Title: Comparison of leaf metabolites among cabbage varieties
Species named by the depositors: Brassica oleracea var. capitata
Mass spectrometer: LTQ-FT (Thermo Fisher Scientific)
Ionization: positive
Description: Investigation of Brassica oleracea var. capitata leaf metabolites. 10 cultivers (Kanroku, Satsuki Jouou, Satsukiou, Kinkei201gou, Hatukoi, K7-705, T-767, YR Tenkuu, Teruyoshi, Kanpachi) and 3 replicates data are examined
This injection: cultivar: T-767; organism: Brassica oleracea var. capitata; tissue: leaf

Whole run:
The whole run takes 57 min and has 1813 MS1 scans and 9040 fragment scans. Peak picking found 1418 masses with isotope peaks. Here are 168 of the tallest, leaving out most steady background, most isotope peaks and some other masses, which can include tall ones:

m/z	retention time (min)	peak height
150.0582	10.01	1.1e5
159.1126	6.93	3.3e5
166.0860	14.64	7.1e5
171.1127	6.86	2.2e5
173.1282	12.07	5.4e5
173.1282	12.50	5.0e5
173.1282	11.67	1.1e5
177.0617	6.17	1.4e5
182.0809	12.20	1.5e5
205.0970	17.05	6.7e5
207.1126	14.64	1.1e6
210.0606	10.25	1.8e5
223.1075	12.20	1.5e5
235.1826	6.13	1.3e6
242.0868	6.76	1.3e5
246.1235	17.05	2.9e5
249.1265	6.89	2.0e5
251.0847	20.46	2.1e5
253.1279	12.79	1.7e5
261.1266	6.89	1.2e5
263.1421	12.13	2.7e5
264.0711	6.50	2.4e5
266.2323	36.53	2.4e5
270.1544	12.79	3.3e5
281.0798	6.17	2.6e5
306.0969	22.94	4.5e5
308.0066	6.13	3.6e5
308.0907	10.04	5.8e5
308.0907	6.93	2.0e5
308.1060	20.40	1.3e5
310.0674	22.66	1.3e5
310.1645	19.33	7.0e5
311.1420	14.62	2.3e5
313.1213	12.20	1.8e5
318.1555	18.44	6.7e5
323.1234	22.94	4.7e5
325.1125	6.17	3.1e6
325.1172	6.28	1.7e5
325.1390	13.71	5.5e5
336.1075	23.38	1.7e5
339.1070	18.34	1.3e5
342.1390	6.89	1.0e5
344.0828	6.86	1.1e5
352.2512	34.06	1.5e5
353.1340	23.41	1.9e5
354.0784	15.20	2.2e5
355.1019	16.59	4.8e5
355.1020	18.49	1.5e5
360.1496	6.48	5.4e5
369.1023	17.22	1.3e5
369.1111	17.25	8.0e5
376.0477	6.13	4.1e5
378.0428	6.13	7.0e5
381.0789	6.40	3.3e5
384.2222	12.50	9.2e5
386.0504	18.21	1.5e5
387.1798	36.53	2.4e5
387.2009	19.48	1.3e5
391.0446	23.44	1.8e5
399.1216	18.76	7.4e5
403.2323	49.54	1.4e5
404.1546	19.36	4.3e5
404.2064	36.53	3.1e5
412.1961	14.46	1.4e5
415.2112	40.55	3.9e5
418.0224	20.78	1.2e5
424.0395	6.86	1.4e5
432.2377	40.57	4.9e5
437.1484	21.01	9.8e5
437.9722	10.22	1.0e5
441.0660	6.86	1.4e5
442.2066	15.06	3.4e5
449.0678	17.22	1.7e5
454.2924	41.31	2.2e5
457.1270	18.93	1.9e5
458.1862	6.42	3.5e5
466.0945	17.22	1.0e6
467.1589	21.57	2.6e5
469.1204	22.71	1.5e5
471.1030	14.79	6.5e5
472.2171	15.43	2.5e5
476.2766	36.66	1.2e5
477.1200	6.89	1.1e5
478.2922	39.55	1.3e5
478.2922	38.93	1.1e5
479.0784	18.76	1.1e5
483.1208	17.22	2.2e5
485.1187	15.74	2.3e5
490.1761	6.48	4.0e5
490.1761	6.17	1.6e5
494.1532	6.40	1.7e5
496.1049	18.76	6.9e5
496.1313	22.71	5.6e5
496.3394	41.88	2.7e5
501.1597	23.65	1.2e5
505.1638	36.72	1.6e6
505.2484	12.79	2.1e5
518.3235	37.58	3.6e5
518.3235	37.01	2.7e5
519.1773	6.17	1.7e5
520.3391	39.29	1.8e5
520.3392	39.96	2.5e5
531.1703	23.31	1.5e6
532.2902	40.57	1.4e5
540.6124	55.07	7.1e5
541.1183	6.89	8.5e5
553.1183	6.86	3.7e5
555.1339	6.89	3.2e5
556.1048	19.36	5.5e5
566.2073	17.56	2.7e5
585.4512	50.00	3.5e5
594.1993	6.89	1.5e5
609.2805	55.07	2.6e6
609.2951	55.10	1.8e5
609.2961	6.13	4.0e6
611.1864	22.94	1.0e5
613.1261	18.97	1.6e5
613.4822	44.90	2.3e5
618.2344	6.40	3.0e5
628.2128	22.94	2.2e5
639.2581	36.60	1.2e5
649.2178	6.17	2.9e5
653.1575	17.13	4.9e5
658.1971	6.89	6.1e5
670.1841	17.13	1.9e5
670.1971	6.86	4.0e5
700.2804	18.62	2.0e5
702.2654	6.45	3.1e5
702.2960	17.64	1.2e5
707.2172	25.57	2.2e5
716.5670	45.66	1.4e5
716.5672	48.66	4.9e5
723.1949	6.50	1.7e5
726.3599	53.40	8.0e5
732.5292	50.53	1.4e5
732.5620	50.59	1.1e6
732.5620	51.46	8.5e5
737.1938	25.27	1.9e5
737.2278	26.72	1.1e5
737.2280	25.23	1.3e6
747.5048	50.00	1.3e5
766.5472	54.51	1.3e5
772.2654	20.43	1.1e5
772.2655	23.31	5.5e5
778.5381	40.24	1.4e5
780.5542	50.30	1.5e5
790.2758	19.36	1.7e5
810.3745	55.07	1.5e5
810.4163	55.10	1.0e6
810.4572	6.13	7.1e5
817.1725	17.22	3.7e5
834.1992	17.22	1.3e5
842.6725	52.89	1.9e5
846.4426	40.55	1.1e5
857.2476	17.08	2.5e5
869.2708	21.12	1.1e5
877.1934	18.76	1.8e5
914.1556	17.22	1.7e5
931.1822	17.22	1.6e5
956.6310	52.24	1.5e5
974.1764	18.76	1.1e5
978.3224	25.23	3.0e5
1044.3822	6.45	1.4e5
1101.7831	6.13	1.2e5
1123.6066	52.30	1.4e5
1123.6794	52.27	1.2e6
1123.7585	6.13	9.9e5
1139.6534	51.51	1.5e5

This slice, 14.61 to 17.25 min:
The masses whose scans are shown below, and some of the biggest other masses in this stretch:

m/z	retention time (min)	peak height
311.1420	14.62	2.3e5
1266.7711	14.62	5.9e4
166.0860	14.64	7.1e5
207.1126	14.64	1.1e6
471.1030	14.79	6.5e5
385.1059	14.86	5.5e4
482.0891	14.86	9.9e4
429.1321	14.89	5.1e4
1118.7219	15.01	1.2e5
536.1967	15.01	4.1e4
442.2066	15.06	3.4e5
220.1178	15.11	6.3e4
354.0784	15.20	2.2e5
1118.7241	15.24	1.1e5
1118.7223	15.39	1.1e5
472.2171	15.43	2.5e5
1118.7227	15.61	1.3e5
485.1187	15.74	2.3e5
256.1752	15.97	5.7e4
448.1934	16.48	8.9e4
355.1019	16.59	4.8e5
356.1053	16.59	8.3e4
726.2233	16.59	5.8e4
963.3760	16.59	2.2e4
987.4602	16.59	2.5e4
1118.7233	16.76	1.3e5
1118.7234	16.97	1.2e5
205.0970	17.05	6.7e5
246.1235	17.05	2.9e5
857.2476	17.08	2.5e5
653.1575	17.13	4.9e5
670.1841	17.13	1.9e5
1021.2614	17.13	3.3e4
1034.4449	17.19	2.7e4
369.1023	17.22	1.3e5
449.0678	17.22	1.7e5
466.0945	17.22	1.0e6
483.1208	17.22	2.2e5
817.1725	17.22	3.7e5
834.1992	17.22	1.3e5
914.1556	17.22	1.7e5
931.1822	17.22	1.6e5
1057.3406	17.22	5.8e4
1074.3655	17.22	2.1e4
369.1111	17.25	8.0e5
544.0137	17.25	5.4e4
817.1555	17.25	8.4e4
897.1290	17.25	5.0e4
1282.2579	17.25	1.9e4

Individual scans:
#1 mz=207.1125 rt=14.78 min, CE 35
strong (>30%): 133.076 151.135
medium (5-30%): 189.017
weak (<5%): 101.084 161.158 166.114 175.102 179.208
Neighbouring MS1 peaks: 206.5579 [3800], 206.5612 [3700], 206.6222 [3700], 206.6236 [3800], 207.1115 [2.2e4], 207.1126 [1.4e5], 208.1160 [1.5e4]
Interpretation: The ion is C11H15N2O2+. This ion alone may not settle the call. Some main peaks are unassigned, so the spectrum may be mixed.

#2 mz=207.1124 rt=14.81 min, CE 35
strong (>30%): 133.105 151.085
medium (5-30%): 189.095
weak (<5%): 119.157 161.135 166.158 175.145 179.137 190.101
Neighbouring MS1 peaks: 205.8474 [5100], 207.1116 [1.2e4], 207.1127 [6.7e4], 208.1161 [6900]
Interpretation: Best ion formula, uncertain: C11H15N2O2+. This ion alone may not settle the call. Estimated probability 0.77.
Peak assignments:
151.085 C8H11N2O+ (C3H4O lost)

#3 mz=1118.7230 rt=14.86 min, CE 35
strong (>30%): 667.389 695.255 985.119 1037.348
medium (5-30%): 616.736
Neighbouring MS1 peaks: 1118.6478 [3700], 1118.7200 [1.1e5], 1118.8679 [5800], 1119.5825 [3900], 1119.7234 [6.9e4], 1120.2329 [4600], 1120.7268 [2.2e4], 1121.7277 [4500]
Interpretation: Best ion formula, uncertain: C60H96N9O11+. This ion alone may not settle the call.

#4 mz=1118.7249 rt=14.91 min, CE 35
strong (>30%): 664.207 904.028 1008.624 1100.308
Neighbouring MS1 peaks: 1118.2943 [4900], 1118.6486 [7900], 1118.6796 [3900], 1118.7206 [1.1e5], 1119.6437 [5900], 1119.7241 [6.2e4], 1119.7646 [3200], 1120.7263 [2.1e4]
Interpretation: Best ion formula, uncertain: C60H96N9O11+. This ion alone may not settle the call. Some main peaks are unassigned, so the spectrum may be mixed.

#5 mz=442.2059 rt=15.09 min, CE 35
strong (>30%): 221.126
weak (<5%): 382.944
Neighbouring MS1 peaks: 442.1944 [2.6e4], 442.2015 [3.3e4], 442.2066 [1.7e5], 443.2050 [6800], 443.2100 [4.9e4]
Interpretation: Reads as siloxane background ion. This scan alone may not settle the call. Estimated probability 0.93.

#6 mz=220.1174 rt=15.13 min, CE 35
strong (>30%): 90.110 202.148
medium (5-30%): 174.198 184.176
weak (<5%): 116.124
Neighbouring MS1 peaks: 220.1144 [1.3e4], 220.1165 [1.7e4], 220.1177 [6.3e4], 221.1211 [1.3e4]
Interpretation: The ion is C9H18NO5+. This scan alone may not settle the call. Some main peaks are unassigned, so the spectrum may be mixed.

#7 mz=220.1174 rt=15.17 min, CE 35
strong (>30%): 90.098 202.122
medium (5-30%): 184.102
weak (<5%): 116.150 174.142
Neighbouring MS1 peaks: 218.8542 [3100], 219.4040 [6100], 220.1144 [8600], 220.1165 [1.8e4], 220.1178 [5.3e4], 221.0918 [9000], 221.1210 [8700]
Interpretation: The ion is C9H18NO5+. This scan alone may not settle the call. Some main peaks are unassigned, so the spectrum may be mixed.

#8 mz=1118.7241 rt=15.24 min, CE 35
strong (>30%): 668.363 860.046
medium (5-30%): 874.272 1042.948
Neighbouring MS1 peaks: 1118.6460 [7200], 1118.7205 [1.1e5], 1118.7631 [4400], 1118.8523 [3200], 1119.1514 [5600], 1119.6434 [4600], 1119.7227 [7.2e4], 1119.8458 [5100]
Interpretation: Best ion formula, uncertain: C60H96N9O11+. This ion alone may not settle the call. Some main peaks are unassigned, so the spectrum may be mixed.

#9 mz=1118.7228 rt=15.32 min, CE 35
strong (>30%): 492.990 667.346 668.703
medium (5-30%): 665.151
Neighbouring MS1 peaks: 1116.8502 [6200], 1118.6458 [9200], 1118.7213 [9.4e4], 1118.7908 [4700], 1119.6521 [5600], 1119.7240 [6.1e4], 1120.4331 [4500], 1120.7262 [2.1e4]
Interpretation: Best ion formula, uncertain: C60H96N9O11+. This ion alone may not settle the call. Estimated probability 0.79.

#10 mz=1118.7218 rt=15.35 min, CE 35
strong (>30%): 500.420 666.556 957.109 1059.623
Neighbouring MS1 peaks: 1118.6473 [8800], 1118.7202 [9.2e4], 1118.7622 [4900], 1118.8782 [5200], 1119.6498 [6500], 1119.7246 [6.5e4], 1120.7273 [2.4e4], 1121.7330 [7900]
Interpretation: Best ion formula, uncertain: C60H96N9O11+. This ion alone may not settle the call. Estimated probability 0.59.

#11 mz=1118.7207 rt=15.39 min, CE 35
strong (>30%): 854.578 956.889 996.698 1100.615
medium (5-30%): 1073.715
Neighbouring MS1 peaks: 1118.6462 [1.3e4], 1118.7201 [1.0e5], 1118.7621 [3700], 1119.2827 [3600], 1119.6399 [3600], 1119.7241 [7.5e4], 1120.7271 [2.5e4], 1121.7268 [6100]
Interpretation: Best ion formula, uncertain: C60H96N9O11+. This ion alone may not settle the call. Estimated probability 0.66.

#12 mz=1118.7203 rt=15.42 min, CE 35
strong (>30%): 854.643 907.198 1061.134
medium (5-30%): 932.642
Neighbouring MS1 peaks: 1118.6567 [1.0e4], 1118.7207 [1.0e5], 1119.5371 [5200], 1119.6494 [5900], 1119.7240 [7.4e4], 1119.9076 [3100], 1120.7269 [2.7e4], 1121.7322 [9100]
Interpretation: Best ion formula, uncertain: C60H96N9O11+. This ion alone may not settle the call. Estimated probability 0.77.

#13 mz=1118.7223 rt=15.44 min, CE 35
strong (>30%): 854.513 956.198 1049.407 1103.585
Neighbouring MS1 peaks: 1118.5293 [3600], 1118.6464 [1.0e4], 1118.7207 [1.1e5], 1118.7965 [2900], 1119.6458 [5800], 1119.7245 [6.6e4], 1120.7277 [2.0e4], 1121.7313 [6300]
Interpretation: Best ion formula, uncertain: C60H96N9O11+. This ion alone may not settle the call. Some main peaks are unassigned, so the spectrum may be mixed.

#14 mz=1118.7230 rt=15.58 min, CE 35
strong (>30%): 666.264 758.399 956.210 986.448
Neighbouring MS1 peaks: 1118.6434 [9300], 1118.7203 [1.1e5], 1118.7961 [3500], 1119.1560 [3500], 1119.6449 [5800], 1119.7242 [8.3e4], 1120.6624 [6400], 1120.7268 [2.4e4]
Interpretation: Best ion formula, uncertain: C60H96N9O11+. This ion alone may not settle the call. Estimated probability 0.61.

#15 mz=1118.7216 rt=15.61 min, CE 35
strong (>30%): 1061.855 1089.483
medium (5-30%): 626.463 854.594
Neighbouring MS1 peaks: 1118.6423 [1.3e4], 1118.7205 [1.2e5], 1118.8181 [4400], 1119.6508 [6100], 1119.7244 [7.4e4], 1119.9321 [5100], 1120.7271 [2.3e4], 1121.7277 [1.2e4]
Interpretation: Best ion formula, uncertain: C60H96N9O11+. This ion alone may not settle the call. Some main peaks are unassigned, so the spectrum may be mixed.

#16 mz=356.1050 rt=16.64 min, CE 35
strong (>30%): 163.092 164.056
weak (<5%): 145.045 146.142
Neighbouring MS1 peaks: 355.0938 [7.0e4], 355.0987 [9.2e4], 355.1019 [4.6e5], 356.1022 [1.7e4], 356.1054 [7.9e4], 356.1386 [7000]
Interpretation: Best ion formula, uncertain: C16H19O9+. The selected precursor is its M+1 isotope peak.

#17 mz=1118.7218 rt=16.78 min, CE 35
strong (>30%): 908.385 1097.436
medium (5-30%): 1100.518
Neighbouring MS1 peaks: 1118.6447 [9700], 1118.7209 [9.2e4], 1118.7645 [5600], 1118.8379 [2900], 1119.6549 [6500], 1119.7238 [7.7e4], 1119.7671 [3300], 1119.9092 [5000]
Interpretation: Best ion formula, uncertain: C60H96N9O11+. This ion alone may not settle the call. Some main peaks are unassigned, so the spectrum may be mixed.

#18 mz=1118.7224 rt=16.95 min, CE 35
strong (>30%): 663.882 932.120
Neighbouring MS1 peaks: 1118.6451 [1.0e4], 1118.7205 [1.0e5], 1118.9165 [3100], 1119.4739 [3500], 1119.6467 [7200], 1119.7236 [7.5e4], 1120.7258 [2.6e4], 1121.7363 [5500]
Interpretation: Best ion formula, uncertain: C60H96N9O11+. This ion alone may not settle the call. Some main peaks are unassigned, so the spectrum may be mixed.

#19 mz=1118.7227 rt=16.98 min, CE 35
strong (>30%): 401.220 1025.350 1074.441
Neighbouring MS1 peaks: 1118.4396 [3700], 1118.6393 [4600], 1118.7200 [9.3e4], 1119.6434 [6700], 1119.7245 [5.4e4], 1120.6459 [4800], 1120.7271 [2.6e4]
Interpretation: Best ion formula, uncertain: C60H96N9O11+. This ion alone may not settle the call. Some main peaks are unassigned, so the spectrum may be mixed.

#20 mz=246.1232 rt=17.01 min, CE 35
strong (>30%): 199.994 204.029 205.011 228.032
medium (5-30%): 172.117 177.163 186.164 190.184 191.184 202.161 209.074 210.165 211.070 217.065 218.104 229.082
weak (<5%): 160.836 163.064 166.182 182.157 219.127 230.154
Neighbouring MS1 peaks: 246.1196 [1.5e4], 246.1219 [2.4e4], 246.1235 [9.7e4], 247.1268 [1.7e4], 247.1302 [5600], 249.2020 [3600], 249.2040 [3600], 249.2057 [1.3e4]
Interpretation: Best ion formula, uncertain: C13H16N3O2+. This scan alone may not settle the call. Some main peaks are unassigned, so the spectrum may be mixed.

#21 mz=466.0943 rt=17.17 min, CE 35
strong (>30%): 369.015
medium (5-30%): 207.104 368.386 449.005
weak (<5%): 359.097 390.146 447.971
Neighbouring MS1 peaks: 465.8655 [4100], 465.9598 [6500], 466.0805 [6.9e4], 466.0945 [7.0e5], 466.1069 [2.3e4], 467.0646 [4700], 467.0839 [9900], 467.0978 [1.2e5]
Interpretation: Reads as inorganic or metal-containing ion. This scan alone may not settle the call. Estimated probability 0.78.

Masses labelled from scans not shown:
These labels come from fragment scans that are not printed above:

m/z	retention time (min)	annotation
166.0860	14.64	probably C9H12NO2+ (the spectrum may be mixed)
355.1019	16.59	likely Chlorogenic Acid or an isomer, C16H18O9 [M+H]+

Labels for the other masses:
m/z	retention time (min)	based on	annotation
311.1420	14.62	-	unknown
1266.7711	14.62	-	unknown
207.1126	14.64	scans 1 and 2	probably C11H15N2O2+ (the spectrum may be mixed)
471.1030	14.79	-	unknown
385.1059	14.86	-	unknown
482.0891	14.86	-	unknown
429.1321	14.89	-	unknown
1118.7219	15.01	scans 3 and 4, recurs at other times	tentatively C60H96N9O11+ (perhaps background, or a peak's tail)
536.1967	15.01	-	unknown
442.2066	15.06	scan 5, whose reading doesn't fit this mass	unknown
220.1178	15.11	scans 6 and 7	probably C9H18NO5+ (the spectrum may be mixed)
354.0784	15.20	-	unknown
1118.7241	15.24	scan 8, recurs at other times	tentatively C60H96N9O11+ (the spectrum may be mixed) (perhaps background, or a peak's tail)
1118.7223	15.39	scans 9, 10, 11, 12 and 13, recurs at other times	tentatively C60H96N9O11+ (perhaps background, or a peak's tail)
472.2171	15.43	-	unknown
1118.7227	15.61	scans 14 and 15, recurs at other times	tentatively C60H96N9O11+ (perhaps background, or a peak's tail)
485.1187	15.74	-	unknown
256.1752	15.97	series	likely a PEG-type polymer or detergent, one of a series 44.026 Da apart in neutral mass
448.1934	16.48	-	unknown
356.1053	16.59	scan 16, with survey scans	probably an isotope peak of 355.1019
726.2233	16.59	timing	probably [2M+NH4]+ of the molecule that gives 355.1019 (likely Chlorogenic Acid or an isomer)
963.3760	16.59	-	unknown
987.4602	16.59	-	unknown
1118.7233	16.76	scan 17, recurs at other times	tentatively C60H96N9O11+ (the spectrum may be mixed) (perhaps background, or a peak's tail)
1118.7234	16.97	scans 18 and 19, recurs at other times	tentatively C60H96N9O11+ (the spectrum may be mixed) (perhaps background, or a peak's tail)
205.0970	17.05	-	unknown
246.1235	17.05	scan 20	tentatively C13H16N3O2+ (the spectrum may be mixed)
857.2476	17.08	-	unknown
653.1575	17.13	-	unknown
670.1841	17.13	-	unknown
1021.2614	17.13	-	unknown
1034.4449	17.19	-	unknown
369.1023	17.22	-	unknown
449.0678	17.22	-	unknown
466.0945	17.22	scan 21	probably an inorganic or metal-containing ion
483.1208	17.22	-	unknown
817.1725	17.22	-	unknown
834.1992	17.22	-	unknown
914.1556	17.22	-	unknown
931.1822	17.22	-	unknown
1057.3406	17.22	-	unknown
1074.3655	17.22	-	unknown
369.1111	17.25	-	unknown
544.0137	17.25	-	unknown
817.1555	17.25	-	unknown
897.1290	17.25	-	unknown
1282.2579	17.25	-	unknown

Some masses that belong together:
- At 16.59 min, 2 masses probably come from one molecule, likely Chlorogenic Acid or an isomer (C16H18O9): 355.1019 [M+H]+ and 726.2233 [2M+NH4]+.